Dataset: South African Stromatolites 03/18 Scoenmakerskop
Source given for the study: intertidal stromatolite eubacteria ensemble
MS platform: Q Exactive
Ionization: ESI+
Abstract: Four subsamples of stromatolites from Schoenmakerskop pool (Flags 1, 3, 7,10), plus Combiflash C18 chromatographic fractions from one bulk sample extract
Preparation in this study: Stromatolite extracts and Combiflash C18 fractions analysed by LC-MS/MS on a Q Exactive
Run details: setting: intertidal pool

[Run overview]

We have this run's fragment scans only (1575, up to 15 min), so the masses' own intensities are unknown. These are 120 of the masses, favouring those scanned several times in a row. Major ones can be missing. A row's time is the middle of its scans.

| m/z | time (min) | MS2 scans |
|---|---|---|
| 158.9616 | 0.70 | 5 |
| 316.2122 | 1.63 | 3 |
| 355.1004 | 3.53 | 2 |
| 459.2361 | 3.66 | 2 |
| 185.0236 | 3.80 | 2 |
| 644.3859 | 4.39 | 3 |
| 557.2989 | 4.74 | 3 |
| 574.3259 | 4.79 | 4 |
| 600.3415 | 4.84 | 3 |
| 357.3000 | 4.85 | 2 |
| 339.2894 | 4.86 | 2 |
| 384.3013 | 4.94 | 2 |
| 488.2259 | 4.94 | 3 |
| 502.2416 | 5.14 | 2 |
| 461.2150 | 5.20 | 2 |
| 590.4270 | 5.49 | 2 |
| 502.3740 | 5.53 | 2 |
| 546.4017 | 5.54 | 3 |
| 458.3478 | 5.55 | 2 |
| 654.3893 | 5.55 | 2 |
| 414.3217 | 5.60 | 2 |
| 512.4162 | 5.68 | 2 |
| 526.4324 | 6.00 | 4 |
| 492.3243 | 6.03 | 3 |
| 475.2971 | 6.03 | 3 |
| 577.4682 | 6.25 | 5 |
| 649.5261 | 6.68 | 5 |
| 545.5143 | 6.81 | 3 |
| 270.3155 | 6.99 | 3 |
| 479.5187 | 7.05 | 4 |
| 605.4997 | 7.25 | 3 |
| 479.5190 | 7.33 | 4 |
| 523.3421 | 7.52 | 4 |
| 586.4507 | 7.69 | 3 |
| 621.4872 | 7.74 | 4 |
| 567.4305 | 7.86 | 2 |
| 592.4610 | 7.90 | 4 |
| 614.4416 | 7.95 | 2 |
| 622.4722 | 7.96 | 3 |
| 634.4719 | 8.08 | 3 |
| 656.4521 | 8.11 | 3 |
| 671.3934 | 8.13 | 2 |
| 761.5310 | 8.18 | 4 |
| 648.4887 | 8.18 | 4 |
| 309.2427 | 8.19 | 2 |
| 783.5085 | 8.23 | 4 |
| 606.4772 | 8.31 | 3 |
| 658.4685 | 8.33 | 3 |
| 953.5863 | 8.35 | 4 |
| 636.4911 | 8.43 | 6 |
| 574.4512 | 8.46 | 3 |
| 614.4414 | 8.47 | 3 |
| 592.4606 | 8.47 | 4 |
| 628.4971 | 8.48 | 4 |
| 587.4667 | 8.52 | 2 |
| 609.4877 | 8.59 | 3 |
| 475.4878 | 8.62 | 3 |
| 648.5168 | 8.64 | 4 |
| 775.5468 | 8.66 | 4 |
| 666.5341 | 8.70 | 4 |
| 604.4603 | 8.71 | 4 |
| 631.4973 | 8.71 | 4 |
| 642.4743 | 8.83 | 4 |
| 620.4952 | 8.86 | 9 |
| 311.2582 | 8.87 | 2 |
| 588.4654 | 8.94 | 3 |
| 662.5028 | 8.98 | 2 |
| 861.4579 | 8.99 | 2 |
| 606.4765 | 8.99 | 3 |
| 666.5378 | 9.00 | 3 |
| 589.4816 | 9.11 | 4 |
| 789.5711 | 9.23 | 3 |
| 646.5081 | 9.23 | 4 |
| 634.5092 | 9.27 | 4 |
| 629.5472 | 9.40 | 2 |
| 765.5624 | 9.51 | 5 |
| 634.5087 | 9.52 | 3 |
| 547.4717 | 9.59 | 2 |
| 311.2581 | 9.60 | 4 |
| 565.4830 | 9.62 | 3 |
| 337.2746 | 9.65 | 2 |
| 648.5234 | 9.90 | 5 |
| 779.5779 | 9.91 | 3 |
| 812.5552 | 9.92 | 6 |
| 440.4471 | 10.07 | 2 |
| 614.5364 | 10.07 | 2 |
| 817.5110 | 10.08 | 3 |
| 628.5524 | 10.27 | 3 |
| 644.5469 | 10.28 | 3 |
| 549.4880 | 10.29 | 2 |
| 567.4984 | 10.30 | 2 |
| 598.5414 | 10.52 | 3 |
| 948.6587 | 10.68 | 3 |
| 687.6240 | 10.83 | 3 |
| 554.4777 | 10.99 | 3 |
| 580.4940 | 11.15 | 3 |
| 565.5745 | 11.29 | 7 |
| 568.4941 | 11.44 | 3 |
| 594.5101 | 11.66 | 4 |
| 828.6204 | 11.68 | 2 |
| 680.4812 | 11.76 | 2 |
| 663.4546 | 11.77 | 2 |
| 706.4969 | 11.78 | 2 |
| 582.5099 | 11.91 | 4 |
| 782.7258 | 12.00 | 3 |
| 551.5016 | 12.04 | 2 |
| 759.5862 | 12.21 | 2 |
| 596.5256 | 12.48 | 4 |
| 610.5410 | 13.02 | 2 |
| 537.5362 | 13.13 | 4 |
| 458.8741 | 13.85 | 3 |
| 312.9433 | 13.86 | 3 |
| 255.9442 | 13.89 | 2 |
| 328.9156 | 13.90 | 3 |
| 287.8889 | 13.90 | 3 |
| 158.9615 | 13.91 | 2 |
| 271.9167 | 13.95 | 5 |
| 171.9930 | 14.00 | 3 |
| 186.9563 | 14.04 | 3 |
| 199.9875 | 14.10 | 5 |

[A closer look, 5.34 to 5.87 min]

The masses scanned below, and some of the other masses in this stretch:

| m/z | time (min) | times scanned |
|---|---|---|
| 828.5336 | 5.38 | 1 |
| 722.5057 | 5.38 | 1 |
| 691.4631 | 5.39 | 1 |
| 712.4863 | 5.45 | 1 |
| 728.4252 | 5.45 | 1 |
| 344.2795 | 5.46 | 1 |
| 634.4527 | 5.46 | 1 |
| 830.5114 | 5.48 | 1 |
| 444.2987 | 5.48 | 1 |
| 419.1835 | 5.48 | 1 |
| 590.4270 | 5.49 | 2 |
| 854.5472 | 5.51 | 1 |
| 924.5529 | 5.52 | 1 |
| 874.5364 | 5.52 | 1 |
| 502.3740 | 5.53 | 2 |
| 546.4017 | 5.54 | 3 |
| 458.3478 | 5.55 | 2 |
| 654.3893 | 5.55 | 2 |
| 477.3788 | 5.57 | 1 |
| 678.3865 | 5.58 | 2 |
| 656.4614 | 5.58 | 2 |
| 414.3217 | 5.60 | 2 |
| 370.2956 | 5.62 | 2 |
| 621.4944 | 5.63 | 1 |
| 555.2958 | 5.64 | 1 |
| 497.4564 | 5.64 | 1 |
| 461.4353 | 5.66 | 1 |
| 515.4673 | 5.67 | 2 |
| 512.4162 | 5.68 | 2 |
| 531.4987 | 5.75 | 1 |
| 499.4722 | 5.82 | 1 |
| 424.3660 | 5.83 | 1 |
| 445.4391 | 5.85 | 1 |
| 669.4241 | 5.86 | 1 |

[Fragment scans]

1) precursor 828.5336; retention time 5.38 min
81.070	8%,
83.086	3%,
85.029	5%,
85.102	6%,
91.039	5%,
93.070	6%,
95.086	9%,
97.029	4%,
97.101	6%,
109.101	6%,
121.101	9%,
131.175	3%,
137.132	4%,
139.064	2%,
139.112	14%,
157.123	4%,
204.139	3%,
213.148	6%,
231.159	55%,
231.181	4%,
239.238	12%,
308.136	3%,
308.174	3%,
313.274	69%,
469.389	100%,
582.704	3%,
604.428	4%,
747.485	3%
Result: Low-mass fragments fit 139.112 C9H15O+, 109.101 C8H13+, 97.101 C7H13+, 95.086 C7H11+, 93.070 C7H9+, 85.102 C6H13+, 81.070 C6H9+.

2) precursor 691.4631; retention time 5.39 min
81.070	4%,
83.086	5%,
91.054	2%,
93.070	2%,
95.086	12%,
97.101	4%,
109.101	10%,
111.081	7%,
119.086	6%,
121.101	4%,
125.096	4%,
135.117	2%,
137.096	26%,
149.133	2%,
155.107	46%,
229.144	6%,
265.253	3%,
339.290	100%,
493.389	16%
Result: Ranked ion formulas (unconfirmed): C36H67O12+ 0.71. Top candidate: [M+H]+ of C36H66O12. Under C36H67O12+: fragments: 493.389 C30H53O5+, 339.290 C21H39O3+, 229.144 C12H21O4+, 155.107 C9H15O2+, 137.096 C9H13O+, 119.086 C9H11+, 111.081 C7H11O+, 109.101 C8H13+, 97.101 C7H13+, 95.086 C7H11+, 83.086 C6H11+, 81.070 C6H9+.

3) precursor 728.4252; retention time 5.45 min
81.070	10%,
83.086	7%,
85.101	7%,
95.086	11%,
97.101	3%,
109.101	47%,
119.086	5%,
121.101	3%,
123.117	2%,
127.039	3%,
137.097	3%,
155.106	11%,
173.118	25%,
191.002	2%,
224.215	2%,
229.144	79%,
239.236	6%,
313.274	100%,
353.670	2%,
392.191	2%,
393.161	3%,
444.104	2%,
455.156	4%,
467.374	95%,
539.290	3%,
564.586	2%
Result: Tentatively the lipid SQDG 25:1;O (C34H62O13S, [M+NH4]+). Estimated probability 0.83.
Fragment ions: 467.374 = C28H51O5+ | 313.274 = C19H37O3+ | 239.236 = C16H31O+ | 229.144 = C12H21O4+ | 173.118 = C9H17O3+ | 155.106 = C9H15O2+ | 119.086 = C9H11+ | 109.101 = C8H13+ | 95.086 = C7H11+ | 85.101 = C6H13+ | 83.086 = C6H11+ | 81.070 = C6H9+

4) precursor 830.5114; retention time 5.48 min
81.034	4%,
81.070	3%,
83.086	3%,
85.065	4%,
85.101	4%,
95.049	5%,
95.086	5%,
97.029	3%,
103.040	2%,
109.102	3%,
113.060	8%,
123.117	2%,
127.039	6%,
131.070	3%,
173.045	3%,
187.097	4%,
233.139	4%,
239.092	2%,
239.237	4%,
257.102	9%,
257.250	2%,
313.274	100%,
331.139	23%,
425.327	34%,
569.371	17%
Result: Low-mass fragments fit 127.039 C6H7O3+, 113.060 C6H9O2+, 95.049 C6H7O+.

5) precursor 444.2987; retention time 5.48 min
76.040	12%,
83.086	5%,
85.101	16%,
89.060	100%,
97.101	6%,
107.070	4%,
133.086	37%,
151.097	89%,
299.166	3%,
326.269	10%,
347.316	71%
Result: Likely 2-[2-(2-tetradecoxyethoxy)ethoxy]ethyl hydrogen sulfate, CCCCCCCCCCCCCCOCCOCCOCCOS(=O)(=O)O or a close isomer (C20H42O7S, [M+NH4]+). Estimated probability 0.71. Likely class: Organic sulfuric acids and derivatives.
Fragment ions: 347.316 = C20H43O4+ | 326.269 = C19H36NO3+ | 151.097 = C6H15O4+ | 133.086 = C6H13O3+ | 107.070 = C4H11O3+ | 97.101 = C7H13+ | 89.060 = C4H9O2+ | 85.101 = C6H13+ | 83.086 = C6H11+

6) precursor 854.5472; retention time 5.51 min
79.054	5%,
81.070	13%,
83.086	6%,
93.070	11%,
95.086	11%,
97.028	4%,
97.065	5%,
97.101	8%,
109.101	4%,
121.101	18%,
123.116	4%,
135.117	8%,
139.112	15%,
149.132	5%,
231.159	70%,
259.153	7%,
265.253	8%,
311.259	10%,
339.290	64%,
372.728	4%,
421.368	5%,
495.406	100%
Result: Low-mass fragments fit 139.112 C9H15O+, 135.117 C10H15+, 97.101 C7H13+, 95.086 C7H11+, 93.070 C7H9+, 83.086 C6H11+, 81.070 C6H9+, 79.054 C6H7+.

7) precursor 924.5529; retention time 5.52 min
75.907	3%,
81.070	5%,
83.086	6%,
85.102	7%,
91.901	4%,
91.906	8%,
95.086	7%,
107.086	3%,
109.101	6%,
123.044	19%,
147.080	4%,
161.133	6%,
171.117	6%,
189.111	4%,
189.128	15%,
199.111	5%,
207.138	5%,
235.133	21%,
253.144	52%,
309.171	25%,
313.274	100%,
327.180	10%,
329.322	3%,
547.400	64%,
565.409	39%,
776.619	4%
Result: Low-mass fragments fit 171.117 C13H15+, 161.133 C12H17+, 123.044 C7H7O2+, 109.101 C8H13+, 95.086 C7H11+, 85.102 C6H13+, 83.086 C6H11+.

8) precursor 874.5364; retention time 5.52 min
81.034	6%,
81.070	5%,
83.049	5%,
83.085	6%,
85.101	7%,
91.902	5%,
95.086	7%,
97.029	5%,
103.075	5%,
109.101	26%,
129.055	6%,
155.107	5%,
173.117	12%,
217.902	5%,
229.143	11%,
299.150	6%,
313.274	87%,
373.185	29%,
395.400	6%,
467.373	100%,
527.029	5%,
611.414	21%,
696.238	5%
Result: Low-mass fragments fit 173.117 C9H17O3+, 129.055 C6H9O3+, 109.101 C8H13+, 95.086 C7H11+, 85.101 C6H13+, 83.085 C6H11+, 83.049 C5H7O+, 81.070 C6H9+, 81.034 C5H5O+.

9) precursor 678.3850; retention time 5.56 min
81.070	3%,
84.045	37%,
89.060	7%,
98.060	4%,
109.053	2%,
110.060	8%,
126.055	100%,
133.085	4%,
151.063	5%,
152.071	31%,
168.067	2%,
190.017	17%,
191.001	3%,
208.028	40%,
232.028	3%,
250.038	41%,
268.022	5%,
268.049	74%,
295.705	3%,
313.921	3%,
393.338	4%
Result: Low-mass fragments fit 152.071 C8H10NO2+, 126.055 C6H8NO2+, 110.060 C6H8NO+, 89.060 C4H9O2+, 84.045 C4H6NO+. Often a marker: 84.045 (glutamate or glutamine fragment); isomers are possible.

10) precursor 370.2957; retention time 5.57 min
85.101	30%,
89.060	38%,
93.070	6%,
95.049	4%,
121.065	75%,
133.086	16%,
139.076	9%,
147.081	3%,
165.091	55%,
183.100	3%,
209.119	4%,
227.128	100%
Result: C21H40NO4+; most likely C21H36O4 as [M+NH4]+. No structure assigned. Estimated probability 0.99. Likely class: Phenol ethers.
Fragment ions: 227.128 = C12H19O4+ | 165.091 = C10H13O2+ | 139.076 = C8H11O2+ | 121.065 = C8H9O+ | 95.049 = C6H7O+ | 93.070 = C7H9+ | 85.101 = C6H13+
Chance of each structure for C21H36O4 [M+NH4]+: CCCCCCC(C)(C)c1ccc(OCCOCCOCCO)cc1: 29% | not listed: 71%

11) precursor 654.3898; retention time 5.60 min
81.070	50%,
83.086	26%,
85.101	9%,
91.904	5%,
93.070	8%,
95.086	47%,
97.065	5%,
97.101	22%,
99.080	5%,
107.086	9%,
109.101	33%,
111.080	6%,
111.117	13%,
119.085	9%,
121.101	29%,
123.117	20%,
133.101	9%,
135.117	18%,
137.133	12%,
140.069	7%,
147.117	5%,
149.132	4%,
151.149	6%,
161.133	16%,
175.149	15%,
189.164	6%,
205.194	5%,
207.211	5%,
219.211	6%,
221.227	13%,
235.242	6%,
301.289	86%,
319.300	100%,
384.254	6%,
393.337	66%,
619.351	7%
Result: Ranked ion formulas (unconfirmed): C40H52N3O5+ 0.09. Low-mass fragments fit 161.133 C12H17+, 151.149 C11H19+, 147.117 C11H15+, 137.133 C10H17+, 135.117 C10H15+, 133.101 C10H13+, 119.085 C9H11+, 111.117 C8H15+, 111.080 C7H11O+, 109.101 C8H13+, 107.086 C8H11+, 97.101 C7H13+, 97.065 C6H9O+, 95.086 C7H11+, 93.070 C7H9+, 85.101 C6H13+, 83.086 C6H11+, 81.070 C6H9+.

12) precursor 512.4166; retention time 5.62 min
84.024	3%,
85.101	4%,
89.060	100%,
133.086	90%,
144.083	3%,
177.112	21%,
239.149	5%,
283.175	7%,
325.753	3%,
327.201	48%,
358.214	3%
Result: C26H58NO8+; most likely C26H54O8 as [M+NH4]+. No structure assigned. Estimated probability 0.96. Likely class: Organooxygen compounds.
Fragment ions: 327.201 = C14H31O8+ | 283.175 = C12H27O7+ | 239.149 = C10H23O6+ | 177.112 = C8H17O4+ | 133.086 = C6H13O3+ | 89.060 = C4H9O2+

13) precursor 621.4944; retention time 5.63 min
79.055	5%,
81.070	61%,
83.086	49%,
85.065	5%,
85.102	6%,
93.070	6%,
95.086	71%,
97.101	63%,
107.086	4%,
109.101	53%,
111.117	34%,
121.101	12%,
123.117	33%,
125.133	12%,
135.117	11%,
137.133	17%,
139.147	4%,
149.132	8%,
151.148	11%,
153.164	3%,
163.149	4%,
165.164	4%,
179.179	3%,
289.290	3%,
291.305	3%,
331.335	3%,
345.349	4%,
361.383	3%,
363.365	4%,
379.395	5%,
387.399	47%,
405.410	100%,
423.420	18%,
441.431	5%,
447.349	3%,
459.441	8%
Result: C34H69O9+; most likely C34H68O9 as [M+H]+. No structure assigned. Estimated probability 0.99. Likely class: Fatty Acyls.
Fragment ions: 459.441 = C28H59O4+ | 441.431 = C28H57O3+ | 423.420 = C28H55O2+ | 379.395 = C26H51O+ | 163.149 = C12H19+ | 151.148 = C11H19+ | 149.132 = C11H17+ | 137.133 = C10H17+ | 135.117 = C10H15+ | 125.133 = C9H17+ | 111.117 = C8H15+ | 109.101 = C8H13+ | 107.086 = C8H11+ | 97.101 = C7H13+ | 95.086 = C7H11+ | 93.070 = C7H9+ | 85.102 = C6H13+ | 85.065 = C5H9O+ | 83.086 = C6H11+ | 81.070 = C6H9+ | 79.055 = C6H7+
Chance of each structure for C34H68O9 [M+H]+: CC(O)CC(O)CCCCCCCCCCCCCCCCCCCCCC(O)CCOC1OC(CO)C(O)C(O)C1O: 52% | not listed: 48%

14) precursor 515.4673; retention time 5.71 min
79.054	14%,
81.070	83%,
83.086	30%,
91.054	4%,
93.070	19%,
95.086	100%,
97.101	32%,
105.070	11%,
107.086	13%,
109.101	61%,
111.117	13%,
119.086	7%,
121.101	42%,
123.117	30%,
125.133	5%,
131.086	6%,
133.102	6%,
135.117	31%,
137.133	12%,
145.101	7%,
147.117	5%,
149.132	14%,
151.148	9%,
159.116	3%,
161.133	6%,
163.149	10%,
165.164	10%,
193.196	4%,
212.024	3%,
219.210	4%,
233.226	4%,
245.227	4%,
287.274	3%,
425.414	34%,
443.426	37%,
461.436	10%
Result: C31H63O5+; most likely C31H62O5 as [M+H]+. No structure assigned. Estimated probability 0.98.
Fragment ions: 461.436 = C31H57O2+ | 443.426 = C31H55O+ | 425.414 = C31H53+ | 165.164 = C12H21+ | 163.149 = C12H19+ | 161.133 = C12H17+ | 151.148 = C11H19+ | 149.132 = C11H17+ | 147.117 = C11H15+ | 145.101 = C11H13+ | 137.133 = C10H17+ | 135.117 = C10H15+ | 133.102 = C10H13+ | 131.086 = C10H11+ | 125.133 = C9H17+ | 119.086 = C9H11+ | 111.117 = C8H15+ | 109.101 = C8H13+ | 107.086 = C8H11+ | 105.070 = C8H9+ | 97.101 = C7H13+ | 95.086 = C7H11+ | 93.070 = C7H9+ | 91.054 = C7H7+ | 83.086 = C6H11+ | 81.070 = C6H9+ | 79.054 = C6H7+
Chance of each structure for C31H62O5 [M+H]+: 2-[2,2,3,3-tetrakis(2-hydroxyethyl)cyclohenicosyl]ethanol, OCCC1CCCCCCCCCCCCCCCCCCC(CCO)(CCO)C1(CCO)CCO: 12% | [2,2,3,3-tetrakis(hydroxymethyl)cyclohexacosyl]methanol, OCC1CCCCCCCCCCCCCCCCCCCCCCCC(CO)(CO)C1(CO)CO: 6% | not listed: 82%

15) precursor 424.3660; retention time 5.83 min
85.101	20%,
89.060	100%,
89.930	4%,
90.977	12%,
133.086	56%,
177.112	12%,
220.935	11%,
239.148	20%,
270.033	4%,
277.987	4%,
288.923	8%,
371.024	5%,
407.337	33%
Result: Likely Laureth-5, CCCCCCCCCCCCOCCOCCOCCOCCOCCO or a close isomer (C22H46O6, [M+NH4]+). Estimated probability 0.71.
Fragment ions: 407.337 = C22H47O6+ | 239.148 = C10H23O6+ | 85.101 = C6H13+

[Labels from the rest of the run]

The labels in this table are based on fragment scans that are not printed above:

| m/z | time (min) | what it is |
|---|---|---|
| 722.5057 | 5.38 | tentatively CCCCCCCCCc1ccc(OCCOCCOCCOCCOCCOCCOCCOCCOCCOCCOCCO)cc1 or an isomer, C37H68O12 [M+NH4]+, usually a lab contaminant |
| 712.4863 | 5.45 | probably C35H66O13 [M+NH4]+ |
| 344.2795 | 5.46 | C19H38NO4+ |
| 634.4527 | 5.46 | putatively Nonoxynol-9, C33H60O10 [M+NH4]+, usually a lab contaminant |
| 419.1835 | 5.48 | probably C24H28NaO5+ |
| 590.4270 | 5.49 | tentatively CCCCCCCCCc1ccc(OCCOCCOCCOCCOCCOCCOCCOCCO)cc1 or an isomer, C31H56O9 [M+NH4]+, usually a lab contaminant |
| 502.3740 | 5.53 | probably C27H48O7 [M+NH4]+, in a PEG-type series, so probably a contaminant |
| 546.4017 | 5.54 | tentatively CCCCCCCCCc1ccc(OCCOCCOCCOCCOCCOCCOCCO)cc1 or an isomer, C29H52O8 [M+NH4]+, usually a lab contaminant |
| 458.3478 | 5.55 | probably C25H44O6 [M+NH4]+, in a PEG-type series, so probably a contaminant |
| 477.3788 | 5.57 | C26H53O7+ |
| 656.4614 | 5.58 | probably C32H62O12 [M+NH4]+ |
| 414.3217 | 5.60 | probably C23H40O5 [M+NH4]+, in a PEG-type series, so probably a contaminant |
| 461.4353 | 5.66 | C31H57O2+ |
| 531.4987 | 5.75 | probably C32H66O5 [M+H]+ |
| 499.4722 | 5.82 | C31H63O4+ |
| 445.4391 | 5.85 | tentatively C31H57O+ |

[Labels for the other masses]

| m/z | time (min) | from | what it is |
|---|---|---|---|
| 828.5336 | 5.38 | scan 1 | unknown |
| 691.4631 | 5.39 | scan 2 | unknown |
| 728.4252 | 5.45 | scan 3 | tentatively SQDG 25:1;O, C34H62O13S [M+NH4]+ |
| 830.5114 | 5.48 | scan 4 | unknown |
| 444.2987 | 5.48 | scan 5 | likely 2-[2-(2-tetradecoxyethoxy)ethoxy]ethyl hydrogen sulfate or an isomer, C20H42O7S [M+NH4]+, usually a lab contaminant |
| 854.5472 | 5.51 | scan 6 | unknown |
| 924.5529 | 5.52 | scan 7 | unknown |
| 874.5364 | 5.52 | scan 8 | unknown |
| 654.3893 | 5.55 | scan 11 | unknown |
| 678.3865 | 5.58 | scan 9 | unknown |
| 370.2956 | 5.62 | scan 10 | probably C21H36O4 [M+NH4]+, in a PEG-type series, so probably a contaminant |
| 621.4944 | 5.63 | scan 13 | probably C34H68O9 [M+H]+ |
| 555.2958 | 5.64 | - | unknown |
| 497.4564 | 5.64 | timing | probably [M+H-H2O]+ of the molecule that gives 515.4673 (C31H62O5) |
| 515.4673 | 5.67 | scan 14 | probably C31H62O5 [M+H]+ |
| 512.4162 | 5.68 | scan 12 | probably C26H54O8 [M+NH4]+ |
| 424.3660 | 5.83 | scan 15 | likely Laureth-5 or an isomer, C22H46O6 [M+NH4]+, usually a lab contaminant |
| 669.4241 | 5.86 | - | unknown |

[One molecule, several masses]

- At 5.67 min, 2 masses probably come from one molecule, C31H62O5: 515.4673 [M+H]+ and 497.4564 [M+H-H2O]+.